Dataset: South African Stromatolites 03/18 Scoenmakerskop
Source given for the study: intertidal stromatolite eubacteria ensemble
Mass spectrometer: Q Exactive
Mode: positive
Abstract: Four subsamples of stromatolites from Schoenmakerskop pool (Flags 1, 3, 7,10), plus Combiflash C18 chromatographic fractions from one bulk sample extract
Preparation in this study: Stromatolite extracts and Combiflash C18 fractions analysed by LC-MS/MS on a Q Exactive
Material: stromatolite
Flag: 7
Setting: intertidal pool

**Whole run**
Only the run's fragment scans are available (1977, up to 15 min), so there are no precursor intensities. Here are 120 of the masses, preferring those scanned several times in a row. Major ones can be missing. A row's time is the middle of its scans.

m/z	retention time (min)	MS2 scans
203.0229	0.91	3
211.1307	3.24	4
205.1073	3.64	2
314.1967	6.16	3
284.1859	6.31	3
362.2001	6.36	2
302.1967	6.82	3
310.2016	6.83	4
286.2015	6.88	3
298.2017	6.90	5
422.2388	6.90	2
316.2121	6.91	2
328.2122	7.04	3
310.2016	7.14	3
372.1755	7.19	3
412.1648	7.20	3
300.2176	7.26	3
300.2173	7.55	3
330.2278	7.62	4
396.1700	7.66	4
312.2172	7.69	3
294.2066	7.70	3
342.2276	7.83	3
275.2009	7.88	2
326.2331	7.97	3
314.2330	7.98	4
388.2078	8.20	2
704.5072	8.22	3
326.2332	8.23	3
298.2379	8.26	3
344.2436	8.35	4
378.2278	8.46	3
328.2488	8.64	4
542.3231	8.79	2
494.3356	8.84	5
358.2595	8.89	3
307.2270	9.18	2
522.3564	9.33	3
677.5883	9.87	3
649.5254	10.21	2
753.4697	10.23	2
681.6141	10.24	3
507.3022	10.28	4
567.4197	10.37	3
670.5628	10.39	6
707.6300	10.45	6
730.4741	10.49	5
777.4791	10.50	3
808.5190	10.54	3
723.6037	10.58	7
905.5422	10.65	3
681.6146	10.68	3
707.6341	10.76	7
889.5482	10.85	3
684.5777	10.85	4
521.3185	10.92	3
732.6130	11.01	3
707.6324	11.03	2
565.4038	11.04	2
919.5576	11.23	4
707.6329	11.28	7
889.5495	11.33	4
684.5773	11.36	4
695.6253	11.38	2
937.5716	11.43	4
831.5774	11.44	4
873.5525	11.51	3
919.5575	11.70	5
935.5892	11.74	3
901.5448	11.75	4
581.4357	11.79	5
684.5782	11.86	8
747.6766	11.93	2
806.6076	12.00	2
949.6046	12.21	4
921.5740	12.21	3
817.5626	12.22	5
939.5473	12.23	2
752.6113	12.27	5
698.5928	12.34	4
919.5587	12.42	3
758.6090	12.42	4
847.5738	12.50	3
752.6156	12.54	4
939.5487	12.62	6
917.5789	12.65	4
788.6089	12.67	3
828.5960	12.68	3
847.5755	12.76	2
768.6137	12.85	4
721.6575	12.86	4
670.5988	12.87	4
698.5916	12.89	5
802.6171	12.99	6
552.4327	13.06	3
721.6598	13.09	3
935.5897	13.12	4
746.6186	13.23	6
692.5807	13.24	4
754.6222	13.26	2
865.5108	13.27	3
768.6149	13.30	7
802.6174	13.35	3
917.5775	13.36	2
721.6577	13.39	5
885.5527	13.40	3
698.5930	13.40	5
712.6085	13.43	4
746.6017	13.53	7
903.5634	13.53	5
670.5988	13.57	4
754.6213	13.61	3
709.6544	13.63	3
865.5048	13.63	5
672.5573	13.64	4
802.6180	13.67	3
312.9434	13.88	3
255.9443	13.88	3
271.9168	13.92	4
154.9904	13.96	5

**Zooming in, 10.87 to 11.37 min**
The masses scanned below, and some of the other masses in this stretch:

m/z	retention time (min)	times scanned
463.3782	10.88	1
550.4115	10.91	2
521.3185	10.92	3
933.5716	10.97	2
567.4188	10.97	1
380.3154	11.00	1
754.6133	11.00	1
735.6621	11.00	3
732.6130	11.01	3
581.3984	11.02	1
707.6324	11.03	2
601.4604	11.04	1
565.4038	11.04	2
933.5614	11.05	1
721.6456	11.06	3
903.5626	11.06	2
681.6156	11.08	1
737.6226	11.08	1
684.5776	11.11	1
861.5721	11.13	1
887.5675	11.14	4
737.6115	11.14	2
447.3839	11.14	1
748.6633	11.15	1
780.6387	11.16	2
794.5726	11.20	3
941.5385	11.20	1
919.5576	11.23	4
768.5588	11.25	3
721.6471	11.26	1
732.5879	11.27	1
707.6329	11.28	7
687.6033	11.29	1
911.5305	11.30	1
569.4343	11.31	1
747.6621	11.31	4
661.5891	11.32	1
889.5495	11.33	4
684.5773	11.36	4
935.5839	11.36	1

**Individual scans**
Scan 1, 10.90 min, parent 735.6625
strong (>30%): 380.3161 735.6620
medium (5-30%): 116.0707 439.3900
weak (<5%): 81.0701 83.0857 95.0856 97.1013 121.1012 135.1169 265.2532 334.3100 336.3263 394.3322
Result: Fragments with one fitting formula: 116.0707 C5H10NO2+, 97.1013 C7H13+, 95.0856 C7H11+, 83.0857 C6H11+. Tentative formulas, best first: C45H87N2O5+, score 0.46.

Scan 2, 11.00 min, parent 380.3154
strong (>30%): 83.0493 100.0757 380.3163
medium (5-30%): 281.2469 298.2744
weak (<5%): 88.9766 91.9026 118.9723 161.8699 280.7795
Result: Ion formula C23H42NO3+; adduct and structure open.

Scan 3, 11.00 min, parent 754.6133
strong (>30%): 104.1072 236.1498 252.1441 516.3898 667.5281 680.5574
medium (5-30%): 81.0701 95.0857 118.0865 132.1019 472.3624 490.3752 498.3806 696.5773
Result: Fragments with one fitting formula: 132.1019 C6H14NO2+, 118.0865 C5H12NO2+, 104.1072 C5H14NO+, 95.0857 C7H11+, 81.0701 C6H9+. Tentative formulas, best first: C44H85NO6P+, score 0.26.

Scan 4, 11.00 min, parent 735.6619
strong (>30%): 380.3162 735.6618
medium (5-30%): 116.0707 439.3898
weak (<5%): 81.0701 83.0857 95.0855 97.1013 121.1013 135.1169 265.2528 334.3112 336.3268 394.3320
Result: Fragments with one fitting formula: 116.0707 C5H10NO2+, 97.1013 C7H13+, 83.0857 C6H11+. Tentative formulas, best first: C45H87N2O5+, score 0.67.

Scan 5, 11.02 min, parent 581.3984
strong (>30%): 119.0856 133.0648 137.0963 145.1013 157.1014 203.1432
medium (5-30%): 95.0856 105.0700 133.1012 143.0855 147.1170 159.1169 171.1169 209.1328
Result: Ion C40H53O3+, likely [M+H]+ of C40H52O3; structure open. Likely class: Prenol lipids.
Ranked candidates for C40H52O3 [M+H]+: 15% Phoenicoxanthin, CC(C=CC=C(C)C=CC1=C(C)C(=O)CCC1(C)C)=CC=CC=C(C)C=CC=C(C)C=CC1=C(C)C(=O)C(O)CC1(C)C; 85% something else

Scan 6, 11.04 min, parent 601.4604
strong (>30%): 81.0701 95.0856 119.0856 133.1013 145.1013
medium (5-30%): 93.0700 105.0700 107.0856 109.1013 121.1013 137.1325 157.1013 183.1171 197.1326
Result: Fragments with one fitting formula: 145.1013 C11H13+, 133.1013 C10H13+, 119.0856 C9H11+, 95.0856 C7H11+, 81.0701 C6H9+. Tentative formulas, best first: C34H66O6P+, score 0.40; C41H61O3+, score 0.16.

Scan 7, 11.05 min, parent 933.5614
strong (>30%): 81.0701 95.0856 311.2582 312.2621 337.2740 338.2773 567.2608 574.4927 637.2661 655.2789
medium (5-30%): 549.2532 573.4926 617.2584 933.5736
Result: Fragments with one fitting formula: 95.0856 C7H11+, 81.0701 C6H9+.

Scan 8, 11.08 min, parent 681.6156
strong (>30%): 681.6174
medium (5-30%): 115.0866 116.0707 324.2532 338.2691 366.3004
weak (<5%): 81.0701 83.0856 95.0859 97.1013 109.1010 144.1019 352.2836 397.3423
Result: Ion C41H81N2O5+, likely [M+H]+ of C41H80N2O5; structure open.
Ranked candidates for C41H80N2O5 [M+H]+: 4% CCCCCCCCCCCCCCCCCCC(=O)OC(CCCCCCCC)CCCCCCCC(=O)NC(CCCN)C(=O)O; 3% CCCCCCCCCCCCCCCCCCCCC(=O)OC(CCCCCCC)CCCCCCC(=O)NC(CCCN)C(=O)O; 3% CCCCCCCCCCCCCCCCCC(=O)OC(CCCCCCCCC)CCCCCCCC(=O)NC(CCCN)C(=O)O; 90% something else

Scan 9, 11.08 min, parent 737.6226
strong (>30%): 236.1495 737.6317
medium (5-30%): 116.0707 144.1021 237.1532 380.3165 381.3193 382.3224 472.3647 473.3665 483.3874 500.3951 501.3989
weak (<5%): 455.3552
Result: Fragments with one fitting formula: 144.1021 C7H14NO2+, 116.0707 C5H10NO2+.

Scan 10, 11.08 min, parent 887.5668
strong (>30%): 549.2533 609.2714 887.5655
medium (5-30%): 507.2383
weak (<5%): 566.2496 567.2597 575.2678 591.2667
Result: Best ion formula, uncertain: C55H75N4O6+.

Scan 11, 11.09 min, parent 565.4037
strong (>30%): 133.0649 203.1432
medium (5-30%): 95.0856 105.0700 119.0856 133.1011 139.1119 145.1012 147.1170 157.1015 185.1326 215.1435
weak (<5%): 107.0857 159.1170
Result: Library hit: Canthaxanthin (Euglenanone); C40H52O2; [M+H]+; CC(C=CC=C(C)C=CC1=C(C)C(=O)CCC1(C)C)=CC=CC=C(C)C=CC=C(C)C=CC1=C(C)C(=O)CCC1(C)C.

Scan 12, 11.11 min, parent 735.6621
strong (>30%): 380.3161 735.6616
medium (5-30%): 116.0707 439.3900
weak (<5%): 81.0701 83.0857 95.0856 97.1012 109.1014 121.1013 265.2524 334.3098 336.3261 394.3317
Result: Fragments with one fitting formula: 116.0707 C5H10NO2+, 97.1012 C7H13+, 83.0857 C6H11+. Tentative formulas, best first: C45H87N2O5+, score 0.66.

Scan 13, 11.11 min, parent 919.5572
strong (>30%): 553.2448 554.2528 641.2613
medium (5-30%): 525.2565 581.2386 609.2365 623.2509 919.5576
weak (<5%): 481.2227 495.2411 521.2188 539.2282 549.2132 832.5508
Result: Ion C55H75N4O8+, likely [M+H]+ of C55H74N4O8; structure open. A better scan would help confirm this.

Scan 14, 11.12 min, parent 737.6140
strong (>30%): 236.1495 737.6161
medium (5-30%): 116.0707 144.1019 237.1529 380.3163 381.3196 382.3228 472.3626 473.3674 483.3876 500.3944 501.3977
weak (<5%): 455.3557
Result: Fragments with one fitting formula: 144.1019 C7H14NO2+, 116.0707 C5H10NO2+.

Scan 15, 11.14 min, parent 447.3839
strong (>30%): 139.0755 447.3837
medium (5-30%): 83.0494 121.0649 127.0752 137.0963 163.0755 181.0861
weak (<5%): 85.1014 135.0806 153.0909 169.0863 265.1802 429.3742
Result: Ion formula C29H51O3+; adduct and structure open.

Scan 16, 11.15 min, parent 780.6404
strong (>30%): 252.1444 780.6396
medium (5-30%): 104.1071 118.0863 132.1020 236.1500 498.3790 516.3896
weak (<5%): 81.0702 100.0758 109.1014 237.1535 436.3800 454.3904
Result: Fragments with one fitting formula: 132.1020 C6H14NO2+, 118.0863 C5H12NO2+, 104.1071 C5H14NO+, 100.0758 C5H10NO+, 81.0702 C6H9+.

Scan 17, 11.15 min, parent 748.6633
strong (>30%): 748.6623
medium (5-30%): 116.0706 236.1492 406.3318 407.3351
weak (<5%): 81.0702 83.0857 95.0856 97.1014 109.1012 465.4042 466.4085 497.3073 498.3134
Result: Fragments with one fitting formula: 116.0706 C5H10NO2+, 109.1012 C8H13+, 95.0856 C7H11+, 83.0857 C6H11+, 81.0702 C6H9+.

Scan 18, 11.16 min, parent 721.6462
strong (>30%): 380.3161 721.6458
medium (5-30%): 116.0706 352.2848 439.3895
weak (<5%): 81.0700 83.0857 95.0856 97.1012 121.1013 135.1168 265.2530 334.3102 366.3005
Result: Fragments with one fitting formula: 116.0706 C5H10NO2+, 97.1012 C7H13+, 95.0856 C7H11+, 83.0857 C6H11+. Tentative formulas, best first: C44H85N2O5+, score 0.68.

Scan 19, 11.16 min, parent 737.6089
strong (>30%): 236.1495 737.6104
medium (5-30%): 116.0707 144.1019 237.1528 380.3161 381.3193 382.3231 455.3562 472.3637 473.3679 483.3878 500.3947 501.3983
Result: Fragments with one fitting formula: 144.1019 C7H14NO2+, 116.0707 C5H10NO2+.

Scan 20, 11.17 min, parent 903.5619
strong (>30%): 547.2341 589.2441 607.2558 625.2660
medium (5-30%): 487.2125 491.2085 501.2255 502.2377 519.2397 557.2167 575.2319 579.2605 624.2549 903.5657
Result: Ion C55H75N4O7+, likely [M+H]+ of C55H74N4O7; structure open.
Ranked candidates for C55H74N4O7 [M+H]+: 23% C=Cc1c(C)c2cc3nc(c4c5nc(cc6[nH]c(cc1[nH]2)c(C)c6CC)C(C)=C5C(=O)OC4(O)C(=O)OC)C(CCC(=O)OCC=C(C)CCCC(C)CCCC(C)CCCC(C)C)C3C; 9% C=Cc1c(C)c2cc3nc(c4c5[nH]c(cc6nc(cc1[nH]2)C(CO)=C6CC)c(C)c5C(=O)C4(O)C(=O)OC)C(CCC(=O)OCC=C(C)CCCC(C)CCCC(C)CCCC(C)C)C3C (in silico); 68% something else

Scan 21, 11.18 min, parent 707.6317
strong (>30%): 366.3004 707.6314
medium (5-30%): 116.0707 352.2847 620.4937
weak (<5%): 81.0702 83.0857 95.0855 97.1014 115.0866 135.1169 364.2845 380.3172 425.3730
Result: Fragments with one fitting formula: 116.0707 C5H10NO2+, 115.0866 C5H11N2O+, 97.1014 C7H13+, 95.0855 C7H11+, 83.0857 C6H11+. Tentative formulas, best first: C43H83N2O5+, score 0.37.

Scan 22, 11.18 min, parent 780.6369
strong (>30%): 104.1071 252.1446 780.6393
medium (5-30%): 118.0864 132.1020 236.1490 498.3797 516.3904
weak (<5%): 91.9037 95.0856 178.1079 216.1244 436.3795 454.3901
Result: Fragments with one fitting formula: 132.1020 C6H14NO2+, 118.0864 C5H12NO2+, 104.1071 C5H14NO+, 95.0856 C7H11+.

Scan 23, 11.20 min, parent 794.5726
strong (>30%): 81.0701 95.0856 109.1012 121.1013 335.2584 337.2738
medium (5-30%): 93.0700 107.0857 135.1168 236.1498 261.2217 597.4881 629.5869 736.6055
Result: Best ion formula, uncertain: C45H81NO8P+.

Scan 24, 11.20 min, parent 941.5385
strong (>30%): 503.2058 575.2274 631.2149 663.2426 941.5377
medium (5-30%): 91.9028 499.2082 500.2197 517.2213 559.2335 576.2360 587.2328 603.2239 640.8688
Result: Comes out with scan 13, and the two masses fit one molecule, C55H74N4O8, as [M+H]+ there and [M+Na]+ here. That would make the ion C55H74N4NaO8+.

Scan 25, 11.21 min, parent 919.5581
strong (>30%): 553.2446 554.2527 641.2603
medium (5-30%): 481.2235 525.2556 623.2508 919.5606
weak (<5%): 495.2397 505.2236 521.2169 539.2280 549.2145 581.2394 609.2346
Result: Ion C55H75N4O8+, likely [M+H]+ of C55H74N4O8; structure open. A better scan would help confirm this.

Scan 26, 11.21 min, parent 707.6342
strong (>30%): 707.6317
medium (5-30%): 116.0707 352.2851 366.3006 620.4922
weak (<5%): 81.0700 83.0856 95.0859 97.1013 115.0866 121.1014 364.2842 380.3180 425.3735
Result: Fragments with one fitting formula: 116.0707 C5H10NO2+, 115.0866 C5H11N2O+, 95.0859 C7H11+, 83.0856 C6H11+, 81.0700 C6H9+.

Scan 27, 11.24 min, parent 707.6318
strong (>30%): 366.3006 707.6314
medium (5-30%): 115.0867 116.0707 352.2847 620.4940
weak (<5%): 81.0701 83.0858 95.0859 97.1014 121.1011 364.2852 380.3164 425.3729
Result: Fragments with one fitting formula: 121.1011 C9H13+, 116.0707 C5H10NO2+, 115.0867 C5H11N2O+, 97.1014 C7H13+, 83.0858 C6H11+. Tentative formulas, best first: C43H83N2O5+, score 0.26.

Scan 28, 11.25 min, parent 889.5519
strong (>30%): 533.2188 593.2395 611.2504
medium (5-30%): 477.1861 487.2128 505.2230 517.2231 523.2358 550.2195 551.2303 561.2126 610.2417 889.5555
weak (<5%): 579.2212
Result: Ion C54H73N4O7+, likely [M+H]+ of C54H72N4O7; structure open. Likely class: Tetrapyrroles and derivatives.

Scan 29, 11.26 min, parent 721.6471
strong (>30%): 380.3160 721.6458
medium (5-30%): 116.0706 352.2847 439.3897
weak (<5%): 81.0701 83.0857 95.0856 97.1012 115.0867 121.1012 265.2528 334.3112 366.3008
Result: Fragments with one fitting formula: 116.0706 C5H10NO2+, 115.0867 C5H11N2O+, 97.1012 C7H13+, 95.0856 C7H11+, 83.0857 C6H11+. Tentative formulas, best first: C44H85N2O5+, score 0.39.

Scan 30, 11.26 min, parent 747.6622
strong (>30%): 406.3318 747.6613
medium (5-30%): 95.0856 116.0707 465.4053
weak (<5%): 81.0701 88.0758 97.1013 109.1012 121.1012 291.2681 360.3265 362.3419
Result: Fragments with one fitting formula: 116.0707 C5H10NO2+, 109.1012 C8H13+, 95.0856 C7H11+, 81.0701 C6H9+. Tentative formulas, best first: C46H87N2O5+, score 0.65.

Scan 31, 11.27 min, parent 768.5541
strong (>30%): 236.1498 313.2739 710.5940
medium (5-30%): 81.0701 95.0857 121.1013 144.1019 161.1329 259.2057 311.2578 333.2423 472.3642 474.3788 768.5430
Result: Best ion formula, uncertain: C43H79NO8P+.

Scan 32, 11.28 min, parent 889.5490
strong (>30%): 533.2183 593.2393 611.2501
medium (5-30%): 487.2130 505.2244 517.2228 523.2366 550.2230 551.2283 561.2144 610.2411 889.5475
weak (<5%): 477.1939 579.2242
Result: Ion C54H73N4O7+, likely [M+H]+ of C54H72N4O7; structure open.

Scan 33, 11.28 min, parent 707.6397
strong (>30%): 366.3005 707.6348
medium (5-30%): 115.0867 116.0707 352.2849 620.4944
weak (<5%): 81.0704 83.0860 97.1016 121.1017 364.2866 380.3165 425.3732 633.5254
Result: Fragments with one fitting formula: 121.1017 C9H13+, 116.0707 C5H10NO2+, 115.0867 C5H11N2O+, 97.1016 C7H13+, 83.0860 C6H11+.

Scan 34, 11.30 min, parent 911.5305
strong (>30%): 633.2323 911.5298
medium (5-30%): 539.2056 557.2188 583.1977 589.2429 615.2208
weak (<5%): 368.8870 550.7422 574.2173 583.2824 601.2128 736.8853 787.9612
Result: Appears at about the same time as scan 28, and together they fit one molecule, C54H72N4O7, as [M+H]+ there and [M+Na]+ here. That would make the ion C54H72N4NaO7+.

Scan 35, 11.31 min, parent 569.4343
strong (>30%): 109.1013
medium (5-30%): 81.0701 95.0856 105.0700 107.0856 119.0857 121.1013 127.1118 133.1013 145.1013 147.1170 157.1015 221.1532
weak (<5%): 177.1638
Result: Ion formula C40H57O2+; adduct and structure open.

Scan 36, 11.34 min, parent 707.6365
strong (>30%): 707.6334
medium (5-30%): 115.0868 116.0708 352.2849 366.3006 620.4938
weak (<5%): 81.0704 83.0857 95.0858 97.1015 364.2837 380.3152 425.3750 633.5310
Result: Fragments with one fitting formula: 116.0708 C5H10NO2+, 115.0868 C5H11N2O+, 95.0858 C7H11+, 83.0857 C6H11+, 81.0704 C6H9+.

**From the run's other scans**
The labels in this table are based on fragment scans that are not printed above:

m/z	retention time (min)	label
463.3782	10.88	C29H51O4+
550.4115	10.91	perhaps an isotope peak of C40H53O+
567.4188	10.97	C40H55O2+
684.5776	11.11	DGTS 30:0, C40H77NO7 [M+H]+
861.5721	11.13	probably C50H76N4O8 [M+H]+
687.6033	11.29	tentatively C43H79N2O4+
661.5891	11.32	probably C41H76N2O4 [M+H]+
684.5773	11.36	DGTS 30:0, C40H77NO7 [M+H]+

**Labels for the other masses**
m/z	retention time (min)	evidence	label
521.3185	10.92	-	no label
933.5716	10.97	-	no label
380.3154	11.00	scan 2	C23H42NO3+
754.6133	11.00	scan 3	no label
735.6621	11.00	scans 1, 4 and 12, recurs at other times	no label (perhaps background, or a peak's tail)
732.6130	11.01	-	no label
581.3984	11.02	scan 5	probably C40H52O3 [M+H]+
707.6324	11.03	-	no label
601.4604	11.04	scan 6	no label
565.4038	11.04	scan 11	putatively Canthaxanthin (Euglenanone), C40H52O2 [M+H]+
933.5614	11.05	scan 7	no label
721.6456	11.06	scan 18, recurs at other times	no label (perhaps background, or a peak's tail)
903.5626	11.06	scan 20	probably C55H74N4O7 [M+H]+
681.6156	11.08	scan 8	probably C41H80N2O5 [M+H]+
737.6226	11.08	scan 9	no label
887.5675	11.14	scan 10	tentatively C55H75N4O6+
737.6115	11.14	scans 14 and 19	no label
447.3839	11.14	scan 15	C29H51O3+
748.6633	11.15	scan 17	no label
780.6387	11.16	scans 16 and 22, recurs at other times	no label (perhaps background, or a peak's tail)
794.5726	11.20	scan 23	tentatively C45H81NO8P+
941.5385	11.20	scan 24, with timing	probably [M+Na]+ of the molecule that gives 919.5576 (C55H74N4O8)
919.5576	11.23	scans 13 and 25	probably C55H74N4O8 [M+H]+
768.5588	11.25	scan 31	tentatively C43H79NO8P+
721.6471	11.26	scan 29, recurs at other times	no label (perhaps background, or a peak's tail)
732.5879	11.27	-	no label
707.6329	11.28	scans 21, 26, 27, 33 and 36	no label
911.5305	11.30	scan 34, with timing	probably [M+Na]+ of the molecule that gives 889.5495 (C54H72N4O7)
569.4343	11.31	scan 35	C40H57O2+
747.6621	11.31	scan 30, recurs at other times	no label (perhaps background, or a peak's tail)
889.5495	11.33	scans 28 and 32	probably C54H72N4O7 [M+H]+
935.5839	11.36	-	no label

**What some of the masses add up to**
- At 11.23 min, 2 masses probably come from one molecule, C55H74N4O8: 919.5576 [M+H]+ and 941.5385 [M+Na]+.
- At 11.33 min, 2 masses probably come from one molecule, C54H72N4O7: 889.5495 [M+H]+ and 911.5305 [M+Na]+.